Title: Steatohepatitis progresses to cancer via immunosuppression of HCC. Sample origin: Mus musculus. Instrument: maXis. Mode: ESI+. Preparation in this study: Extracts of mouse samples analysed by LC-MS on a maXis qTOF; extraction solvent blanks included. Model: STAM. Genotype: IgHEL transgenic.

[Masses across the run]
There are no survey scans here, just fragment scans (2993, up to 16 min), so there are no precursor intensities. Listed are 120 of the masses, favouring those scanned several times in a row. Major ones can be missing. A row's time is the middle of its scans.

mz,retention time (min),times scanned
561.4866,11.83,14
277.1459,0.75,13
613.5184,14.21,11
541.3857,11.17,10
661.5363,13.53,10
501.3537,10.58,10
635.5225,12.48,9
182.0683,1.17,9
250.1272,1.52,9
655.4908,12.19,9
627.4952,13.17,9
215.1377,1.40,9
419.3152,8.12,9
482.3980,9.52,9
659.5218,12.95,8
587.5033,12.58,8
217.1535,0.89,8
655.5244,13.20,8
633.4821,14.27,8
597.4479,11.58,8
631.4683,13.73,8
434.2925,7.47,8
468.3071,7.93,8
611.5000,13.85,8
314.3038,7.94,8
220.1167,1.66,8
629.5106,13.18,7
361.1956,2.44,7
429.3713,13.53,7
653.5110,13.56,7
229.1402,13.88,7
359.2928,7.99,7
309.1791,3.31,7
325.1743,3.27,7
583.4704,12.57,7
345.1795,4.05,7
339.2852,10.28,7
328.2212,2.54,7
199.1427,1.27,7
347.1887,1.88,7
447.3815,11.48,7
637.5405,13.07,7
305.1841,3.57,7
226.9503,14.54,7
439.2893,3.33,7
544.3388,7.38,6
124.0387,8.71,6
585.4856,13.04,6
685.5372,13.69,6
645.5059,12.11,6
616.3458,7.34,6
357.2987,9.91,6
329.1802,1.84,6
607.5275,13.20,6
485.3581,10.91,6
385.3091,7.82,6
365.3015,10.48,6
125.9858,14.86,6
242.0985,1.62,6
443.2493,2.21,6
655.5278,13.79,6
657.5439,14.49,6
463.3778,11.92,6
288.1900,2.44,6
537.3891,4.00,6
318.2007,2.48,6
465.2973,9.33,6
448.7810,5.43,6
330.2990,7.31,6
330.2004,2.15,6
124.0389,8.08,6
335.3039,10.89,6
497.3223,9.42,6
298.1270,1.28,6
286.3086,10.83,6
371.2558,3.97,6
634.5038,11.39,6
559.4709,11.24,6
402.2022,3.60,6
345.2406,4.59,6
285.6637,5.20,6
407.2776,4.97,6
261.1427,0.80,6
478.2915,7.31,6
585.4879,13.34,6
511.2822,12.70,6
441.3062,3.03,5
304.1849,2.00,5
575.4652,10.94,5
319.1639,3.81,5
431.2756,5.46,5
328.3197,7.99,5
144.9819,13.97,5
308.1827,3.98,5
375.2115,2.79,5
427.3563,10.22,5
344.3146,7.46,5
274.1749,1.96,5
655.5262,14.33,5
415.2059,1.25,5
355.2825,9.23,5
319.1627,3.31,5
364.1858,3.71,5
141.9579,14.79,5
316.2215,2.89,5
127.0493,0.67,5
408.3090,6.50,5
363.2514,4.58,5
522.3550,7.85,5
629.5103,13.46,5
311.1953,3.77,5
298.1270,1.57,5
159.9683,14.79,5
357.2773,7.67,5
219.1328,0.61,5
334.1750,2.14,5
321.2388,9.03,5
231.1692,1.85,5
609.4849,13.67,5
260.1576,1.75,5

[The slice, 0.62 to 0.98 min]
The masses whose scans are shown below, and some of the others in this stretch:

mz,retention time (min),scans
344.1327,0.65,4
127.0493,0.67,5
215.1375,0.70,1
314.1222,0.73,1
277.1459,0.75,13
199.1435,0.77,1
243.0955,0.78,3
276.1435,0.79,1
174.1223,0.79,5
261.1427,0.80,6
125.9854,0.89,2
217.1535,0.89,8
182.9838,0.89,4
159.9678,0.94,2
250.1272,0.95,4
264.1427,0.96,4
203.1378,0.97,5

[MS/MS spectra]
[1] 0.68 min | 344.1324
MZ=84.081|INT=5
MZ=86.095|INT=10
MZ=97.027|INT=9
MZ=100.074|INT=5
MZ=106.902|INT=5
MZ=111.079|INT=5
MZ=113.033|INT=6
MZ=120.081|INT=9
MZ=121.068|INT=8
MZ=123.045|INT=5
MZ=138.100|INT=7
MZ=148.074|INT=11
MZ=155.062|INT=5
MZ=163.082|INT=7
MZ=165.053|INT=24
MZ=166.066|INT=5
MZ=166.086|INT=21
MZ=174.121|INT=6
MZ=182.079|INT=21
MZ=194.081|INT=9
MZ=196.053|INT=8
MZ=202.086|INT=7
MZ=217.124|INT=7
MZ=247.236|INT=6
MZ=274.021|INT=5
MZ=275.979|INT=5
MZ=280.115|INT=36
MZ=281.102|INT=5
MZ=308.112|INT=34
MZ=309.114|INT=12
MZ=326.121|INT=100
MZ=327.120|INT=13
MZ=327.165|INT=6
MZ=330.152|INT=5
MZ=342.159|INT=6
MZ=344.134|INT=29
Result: Tentative composition C15H22NO8+. Estimated probability 0.84.
Peak formulas, by exact mass:
- 84.081 = C5H10N+
- 86.095 = C5H12N+
- 97.027 = C5H5O2+
- 111.079 = C7H11O+
- 120.081 = C8H10N+
- 148.074 = C9H10NO+
- 165.053 = C9H9O3+
- 166.086 = C9H12NO2+
- 182.079 = C9H12NO3+
- 194.081 = C10H12NO3+
- 202.086 = C12H12NO2+
- 280.115 = C14H18NO5+
- 281.102 = C14H17O6+
- 308.112 = C15H18NO6+
- 326.121 = C15H20NO7+
- 344.134 = precursor

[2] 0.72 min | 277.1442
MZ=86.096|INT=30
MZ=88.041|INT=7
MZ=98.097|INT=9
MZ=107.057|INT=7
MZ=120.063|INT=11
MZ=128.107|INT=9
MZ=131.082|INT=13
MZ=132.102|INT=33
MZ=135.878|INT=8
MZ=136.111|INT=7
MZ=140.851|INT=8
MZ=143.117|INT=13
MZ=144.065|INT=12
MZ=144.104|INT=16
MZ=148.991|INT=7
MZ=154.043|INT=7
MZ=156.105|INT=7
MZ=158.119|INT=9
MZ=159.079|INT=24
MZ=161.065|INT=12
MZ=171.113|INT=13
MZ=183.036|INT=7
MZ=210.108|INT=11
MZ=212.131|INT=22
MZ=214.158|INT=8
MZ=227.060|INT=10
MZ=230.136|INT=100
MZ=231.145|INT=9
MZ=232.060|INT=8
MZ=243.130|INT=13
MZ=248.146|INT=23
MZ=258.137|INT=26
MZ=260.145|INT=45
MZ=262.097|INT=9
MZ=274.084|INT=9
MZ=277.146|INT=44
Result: Fragments with one fitting formula: 132.102 C6H14NO2+, 128.107 C7H14NO+, 98.097 C6H12N+, 86.096 C5H12N+. Often a marker: 86.096 (leucine or isoleucine immonium); isomers are possible. Formula: undetermined. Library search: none.

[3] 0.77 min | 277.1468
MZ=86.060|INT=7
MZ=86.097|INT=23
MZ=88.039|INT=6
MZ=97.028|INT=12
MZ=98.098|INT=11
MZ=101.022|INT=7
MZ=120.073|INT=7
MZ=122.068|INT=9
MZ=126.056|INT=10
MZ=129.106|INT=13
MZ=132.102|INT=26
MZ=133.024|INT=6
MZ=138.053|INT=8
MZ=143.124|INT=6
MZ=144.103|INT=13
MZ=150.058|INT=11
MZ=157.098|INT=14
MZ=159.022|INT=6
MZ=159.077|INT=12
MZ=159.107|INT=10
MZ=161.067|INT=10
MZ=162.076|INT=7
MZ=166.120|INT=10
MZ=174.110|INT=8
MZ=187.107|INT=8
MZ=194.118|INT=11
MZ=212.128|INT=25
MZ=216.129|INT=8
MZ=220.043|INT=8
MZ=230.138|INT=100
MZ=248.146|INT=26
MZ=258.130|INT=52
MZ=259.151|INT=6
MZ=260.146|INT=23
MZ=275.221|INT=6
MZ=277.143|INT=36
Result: Fragments with one fitting formula: 86.097 C5H12N+. Often a marker: 86.097 (leucine or isoleucine immonium); isomers are possible. Formula: undetermined. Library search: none.

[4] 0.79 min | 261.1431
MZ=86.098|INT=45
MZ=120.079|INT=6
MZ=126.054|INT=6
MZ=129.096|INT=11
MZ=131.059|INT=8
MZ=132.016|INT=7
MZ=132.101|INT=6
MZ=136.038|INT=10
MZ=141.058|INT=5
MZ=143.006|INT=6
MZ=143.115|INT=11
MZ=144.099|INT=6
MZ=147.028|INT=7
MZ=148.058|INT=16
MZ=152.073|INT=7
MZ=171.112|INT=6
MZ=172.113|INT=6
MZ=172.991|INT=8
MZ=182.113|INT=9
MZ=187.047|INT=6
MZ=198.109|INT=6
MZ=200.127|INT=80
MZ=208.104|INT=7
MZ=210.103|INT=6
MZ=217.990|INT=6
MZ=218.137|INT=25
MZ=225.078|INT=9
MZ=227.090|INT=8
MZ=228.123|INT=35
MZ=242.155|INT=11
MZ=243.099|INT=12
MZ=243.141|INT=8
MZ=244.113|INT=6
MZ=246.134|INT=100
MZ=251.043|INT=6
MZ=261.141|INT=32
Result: Ion C11H21N2O5+, likely [M+H]+ of C11H20N2O5; structure open.

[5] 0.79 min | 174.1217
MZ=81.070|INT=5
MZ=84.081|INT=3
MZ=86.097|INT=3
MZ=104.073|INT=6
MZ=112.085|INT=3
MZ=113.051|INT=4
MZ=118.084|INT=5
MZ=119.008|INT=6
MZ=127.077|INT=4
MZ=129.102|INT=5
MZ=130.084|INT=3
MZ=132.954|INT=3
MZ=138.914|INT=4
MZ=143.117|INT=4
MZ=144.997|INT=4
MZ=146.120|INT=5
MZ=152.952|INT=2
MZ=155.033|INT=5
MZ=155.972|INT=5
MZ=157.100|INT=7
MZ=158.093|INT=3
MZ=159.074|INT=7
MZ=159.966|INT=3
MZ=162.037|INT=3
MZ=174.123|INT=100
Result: Tentative composition C7H16N3O2+. A better scan would help confirm this.

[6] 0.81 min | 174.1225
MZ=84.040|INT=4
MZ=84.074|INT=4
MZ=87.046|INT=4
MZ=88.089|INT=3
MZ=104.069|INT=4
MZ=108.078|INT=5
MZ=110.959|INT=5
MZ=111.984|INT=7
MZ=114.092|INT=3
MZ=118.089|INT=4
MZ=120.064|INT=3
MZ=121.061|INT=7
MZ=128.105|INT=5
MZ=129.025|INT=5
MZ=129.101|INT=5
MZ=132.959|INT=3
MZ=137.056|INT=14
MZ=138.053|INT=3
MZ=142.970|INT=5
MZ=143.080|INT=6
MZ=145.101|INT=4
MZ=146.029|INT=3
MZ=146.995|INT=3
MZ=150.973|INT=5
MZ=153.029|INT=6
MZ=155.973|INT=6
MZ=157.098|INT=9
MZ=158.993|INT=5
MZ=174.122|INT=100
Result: The ion is C7H16N3O2+. A better scan would help confirm this.

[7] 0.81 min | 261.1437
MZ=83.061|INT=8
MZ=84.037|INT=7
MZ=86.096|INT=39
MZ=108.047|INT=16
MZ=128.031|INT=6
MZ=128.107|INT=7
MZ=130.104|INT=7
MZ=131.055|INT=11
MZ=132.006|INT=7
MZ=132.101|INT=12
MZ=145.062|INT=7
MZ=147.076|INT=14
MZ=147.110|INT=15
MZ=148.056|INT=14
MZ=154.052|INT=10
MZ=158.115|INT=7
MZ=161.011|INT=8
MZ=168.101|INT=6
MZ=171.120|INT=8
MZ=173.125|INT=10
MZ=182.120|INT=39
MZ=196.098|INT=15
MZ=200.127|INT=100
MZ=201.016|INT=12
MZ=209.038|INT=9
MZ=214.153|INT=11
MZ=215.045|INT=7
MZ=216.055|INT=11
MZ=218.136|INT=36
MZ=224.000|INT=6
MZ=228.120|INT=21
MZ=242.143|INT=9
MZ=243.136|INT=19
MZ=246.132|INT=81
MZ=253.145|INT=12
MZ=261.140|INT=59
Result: Precursor loses C5H7NO3 to 132.101. Ranked ion formulas (unconfirmed): C11H21N2O5+, score 0.64. If right, neutral C11H20N2O5, [M+H]+. Under C11H21N2O5+: assigned ions: 200.127 C10H18NO3+, 168.101 C9H14NO2+, 147.076 C5H11N2O3+, 132.101 C6H14NO2+, 128.107 C7H14NO+, 86.096 C5H12N+, 83.061 C4H7N2+. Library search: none.

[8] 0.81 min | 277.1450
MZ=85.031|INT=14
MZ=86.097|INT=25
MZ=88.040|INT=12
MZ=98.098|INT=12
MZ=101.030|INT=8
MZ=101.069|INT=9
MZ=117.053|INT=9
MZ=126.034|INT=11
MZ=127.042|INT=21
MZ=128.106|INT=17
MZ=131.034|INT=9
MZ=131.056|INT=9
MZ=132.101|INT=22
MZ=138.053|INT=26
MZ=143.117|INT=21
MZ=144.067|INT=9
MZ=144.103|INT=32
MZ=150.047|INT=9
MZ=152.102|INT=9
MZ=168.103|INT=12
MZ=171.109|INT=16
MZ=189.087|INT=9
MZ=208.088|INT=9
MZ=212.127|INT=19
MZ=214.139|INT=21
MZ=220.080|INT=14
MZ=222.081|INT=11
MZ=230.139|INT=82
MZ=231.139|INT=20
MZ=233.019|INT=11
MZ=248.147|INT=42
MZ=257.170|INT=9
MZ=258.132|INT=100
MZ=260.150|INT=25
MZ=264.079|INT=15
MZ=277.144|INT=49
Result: Fragments with one fitting formula: 117.053 C5H9O3+, 88.040 C3H6NO2+, 86.097 C5H12N+. Often a marker: 86.097 (leucine or isoleucine immonium); isomers are possible. Formula: undetermined. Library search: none.

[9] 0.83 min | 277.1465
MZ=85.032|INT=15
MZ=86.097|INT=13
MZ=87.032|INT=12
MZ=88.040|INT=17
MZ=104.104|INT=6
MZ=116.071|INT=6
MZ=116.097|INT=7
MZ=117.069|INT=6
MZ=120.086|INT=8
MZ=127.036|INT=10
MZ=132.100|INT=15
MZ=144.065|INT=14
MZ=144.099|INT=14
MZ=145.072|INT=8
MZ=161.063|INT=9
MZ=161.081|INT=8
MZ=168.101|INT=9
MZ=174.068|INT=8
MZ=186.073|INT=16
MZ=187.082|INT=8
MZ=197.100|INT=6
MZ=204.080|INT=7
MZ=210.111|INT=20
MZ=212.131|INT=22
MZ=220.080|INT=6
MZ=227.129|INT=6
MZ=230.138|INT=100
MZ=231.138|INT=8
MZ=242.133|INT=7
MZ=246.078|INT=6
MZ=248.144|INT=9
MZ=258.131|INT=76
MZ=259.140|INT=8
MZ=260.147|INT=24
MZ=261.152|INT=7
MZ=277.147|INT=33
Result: Tentative composition C12H22NO6+. What was isolated is the M+1 isotope of that ion. Estimated probability 0.73.

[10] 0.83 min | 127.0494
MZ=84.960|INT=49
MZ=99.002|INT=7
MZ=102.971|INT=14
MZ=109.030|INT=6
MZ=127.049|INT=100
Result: Tentative composition C5H7N2O2+. A better scan would help confirm this.

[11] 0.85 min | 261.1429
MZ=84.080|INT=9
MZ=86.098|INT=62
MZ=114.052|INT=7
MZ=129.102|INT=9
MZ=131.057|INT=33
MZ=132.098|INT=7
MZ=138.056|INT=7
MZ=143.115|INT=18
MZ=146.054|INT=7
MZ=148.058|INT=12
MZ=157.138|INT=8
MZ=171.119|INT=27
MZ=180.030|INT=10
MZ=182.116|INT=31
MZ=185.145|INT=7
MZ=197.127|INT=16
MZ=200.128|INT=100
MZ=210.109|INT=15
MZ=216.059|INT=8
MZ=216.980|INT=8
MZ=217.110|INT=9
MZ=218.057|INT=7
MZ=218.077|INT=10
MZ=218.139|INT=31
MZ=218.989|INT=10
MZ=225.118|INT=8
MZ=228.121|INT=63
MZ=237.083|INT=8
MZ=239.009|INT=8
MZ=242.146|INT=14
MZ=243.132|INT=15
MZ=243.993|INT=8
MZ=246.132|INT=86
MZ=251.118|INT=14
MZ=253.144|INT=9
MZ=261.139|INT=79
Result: Precursor loses H2O to 243.132, CH2O2 + H2O to 197.127. Ranked ion formulas (unconfirmed): C11H21N2O5+, score 0.70. If right, neutral C11H20N2O5, [M+H]+. Under C11H21N2O5+: fragments: 243.132 C11H19N2O4+, 218.139 C10H20NO4+, 200.128 C10H18NO3+, 197.127 C10H17N2O2+, 182.116 C10H16NO2+, 129.102 C6H13N2O+, 84.080 C5H10N+. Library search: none.

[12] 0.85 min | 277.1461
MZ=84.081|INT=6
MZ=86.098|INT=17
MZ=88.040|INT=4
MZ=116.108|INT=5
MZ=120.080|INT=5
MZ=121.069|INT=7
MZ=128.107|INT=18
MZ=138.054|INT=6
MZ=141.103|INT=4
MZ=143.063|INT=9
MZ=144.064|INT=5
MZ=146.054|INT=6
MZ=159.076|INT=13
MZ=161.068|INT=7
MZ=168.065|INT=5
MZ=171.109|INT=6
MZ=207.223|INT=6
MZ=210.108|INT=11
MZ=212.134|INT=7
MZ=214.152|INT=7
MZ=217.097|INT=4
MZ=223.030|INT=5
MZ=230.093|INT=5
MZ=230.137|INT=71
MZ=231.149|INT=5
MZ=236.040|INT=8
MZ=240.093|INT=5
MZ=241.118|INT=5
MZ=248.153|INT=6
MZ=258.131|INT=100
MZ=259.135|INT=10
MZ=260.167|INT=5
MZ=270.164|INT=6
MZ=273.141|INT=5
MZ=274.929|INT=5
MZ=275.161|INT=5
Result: Fragments with one fitting formula: 120.080 C8H10N+, 84.081 C5H10N+. Formula: undetermined. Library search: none.

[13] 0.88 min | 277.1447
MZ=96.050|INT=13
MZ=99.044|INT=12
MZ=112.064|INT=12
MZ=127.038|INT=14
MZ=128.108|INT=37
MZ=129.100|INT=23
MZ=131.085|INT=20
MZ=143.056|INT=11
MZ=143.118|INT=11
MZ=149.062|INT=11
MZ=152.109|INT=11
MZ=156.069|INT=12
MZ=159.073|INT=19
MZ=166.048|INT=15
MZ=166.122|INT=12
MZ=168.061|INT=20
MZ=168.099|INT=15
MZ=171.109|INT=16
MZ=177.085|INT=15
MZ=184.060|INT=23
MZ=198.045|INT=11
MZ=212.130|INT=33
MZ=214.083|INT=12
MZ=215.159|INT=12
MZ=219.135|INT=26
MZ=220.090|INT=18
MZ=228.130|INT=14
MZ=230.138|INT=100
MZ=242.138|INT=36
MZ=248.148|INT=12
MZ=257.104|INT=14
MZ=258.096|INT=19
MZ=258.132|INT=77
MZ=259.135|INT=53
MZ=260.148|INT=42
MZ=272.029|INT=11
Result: Precursor loses H2O to 259.135. Fragments with one fitting formula: 131.085 C10H11+, 128.108 C7H14NO+. Formula: undetermined. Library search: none.

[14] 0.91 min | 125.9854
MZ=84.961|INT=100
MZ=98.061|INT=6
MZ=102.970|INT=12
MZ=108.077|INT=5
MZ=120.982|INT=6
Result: Reads as calcium adduct ion (CaC3H4NO2+). Estimated probability 0.65.

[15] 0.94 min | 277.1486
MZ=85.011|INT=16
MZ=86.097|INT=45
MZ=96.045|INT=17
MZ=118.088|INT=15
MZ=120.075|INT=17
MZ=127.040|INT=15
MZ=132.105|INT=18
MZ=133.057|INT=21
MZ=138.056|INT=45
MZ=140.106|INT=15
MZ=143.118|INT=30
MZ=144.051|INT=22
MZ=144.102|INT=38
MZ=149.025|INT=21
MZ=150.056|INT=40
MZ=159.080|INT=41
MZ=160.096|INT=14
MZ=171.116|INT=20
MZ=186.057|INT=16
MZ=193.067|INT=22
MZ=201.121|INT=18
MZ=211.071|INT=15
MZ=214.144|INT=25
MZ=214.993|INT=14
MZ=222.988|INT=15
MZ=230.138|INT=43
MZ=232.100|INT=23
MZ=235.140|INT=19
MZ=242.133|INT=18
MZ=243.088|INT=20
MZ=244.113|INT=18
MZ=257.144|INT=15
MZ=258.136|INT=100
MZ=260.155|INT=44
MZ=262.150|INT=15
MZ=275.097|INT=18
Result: Fragments with one fitting formula: 86.097 C5H12N+. Often a marker: 86.097 (leucine or isoleucine immonium); isomers are possible. Formula: undetermined. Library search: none.

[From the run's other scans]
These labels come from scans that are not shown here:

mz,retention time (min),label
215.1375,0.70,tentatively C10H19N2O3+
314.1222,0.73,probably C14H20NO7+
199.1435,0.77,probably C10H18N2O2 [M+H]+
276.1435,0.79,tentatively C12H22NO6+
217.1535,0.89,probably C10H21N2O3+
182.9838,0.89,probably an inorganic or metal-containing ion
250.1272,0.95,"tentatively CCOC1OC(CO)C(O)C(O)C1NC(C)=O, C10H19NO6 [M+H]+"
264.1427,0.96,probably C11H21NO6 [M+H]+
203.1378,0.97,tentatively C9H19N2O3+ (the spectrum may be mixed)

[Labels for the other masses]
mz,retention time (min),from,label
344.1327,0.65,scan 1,tentatively C15H22NO8+
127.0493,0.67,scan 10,tentatively C5H7N2O2+
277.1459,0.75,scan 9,perhaps an isotope peak of C12H22NO6+
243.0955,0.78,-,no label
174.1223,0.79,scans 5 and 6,tentatively C7H16N3O2+
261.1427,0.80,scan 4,probably C11H20N2O5 [M+H]+
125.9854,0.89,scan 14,probably a calcium adduct ion
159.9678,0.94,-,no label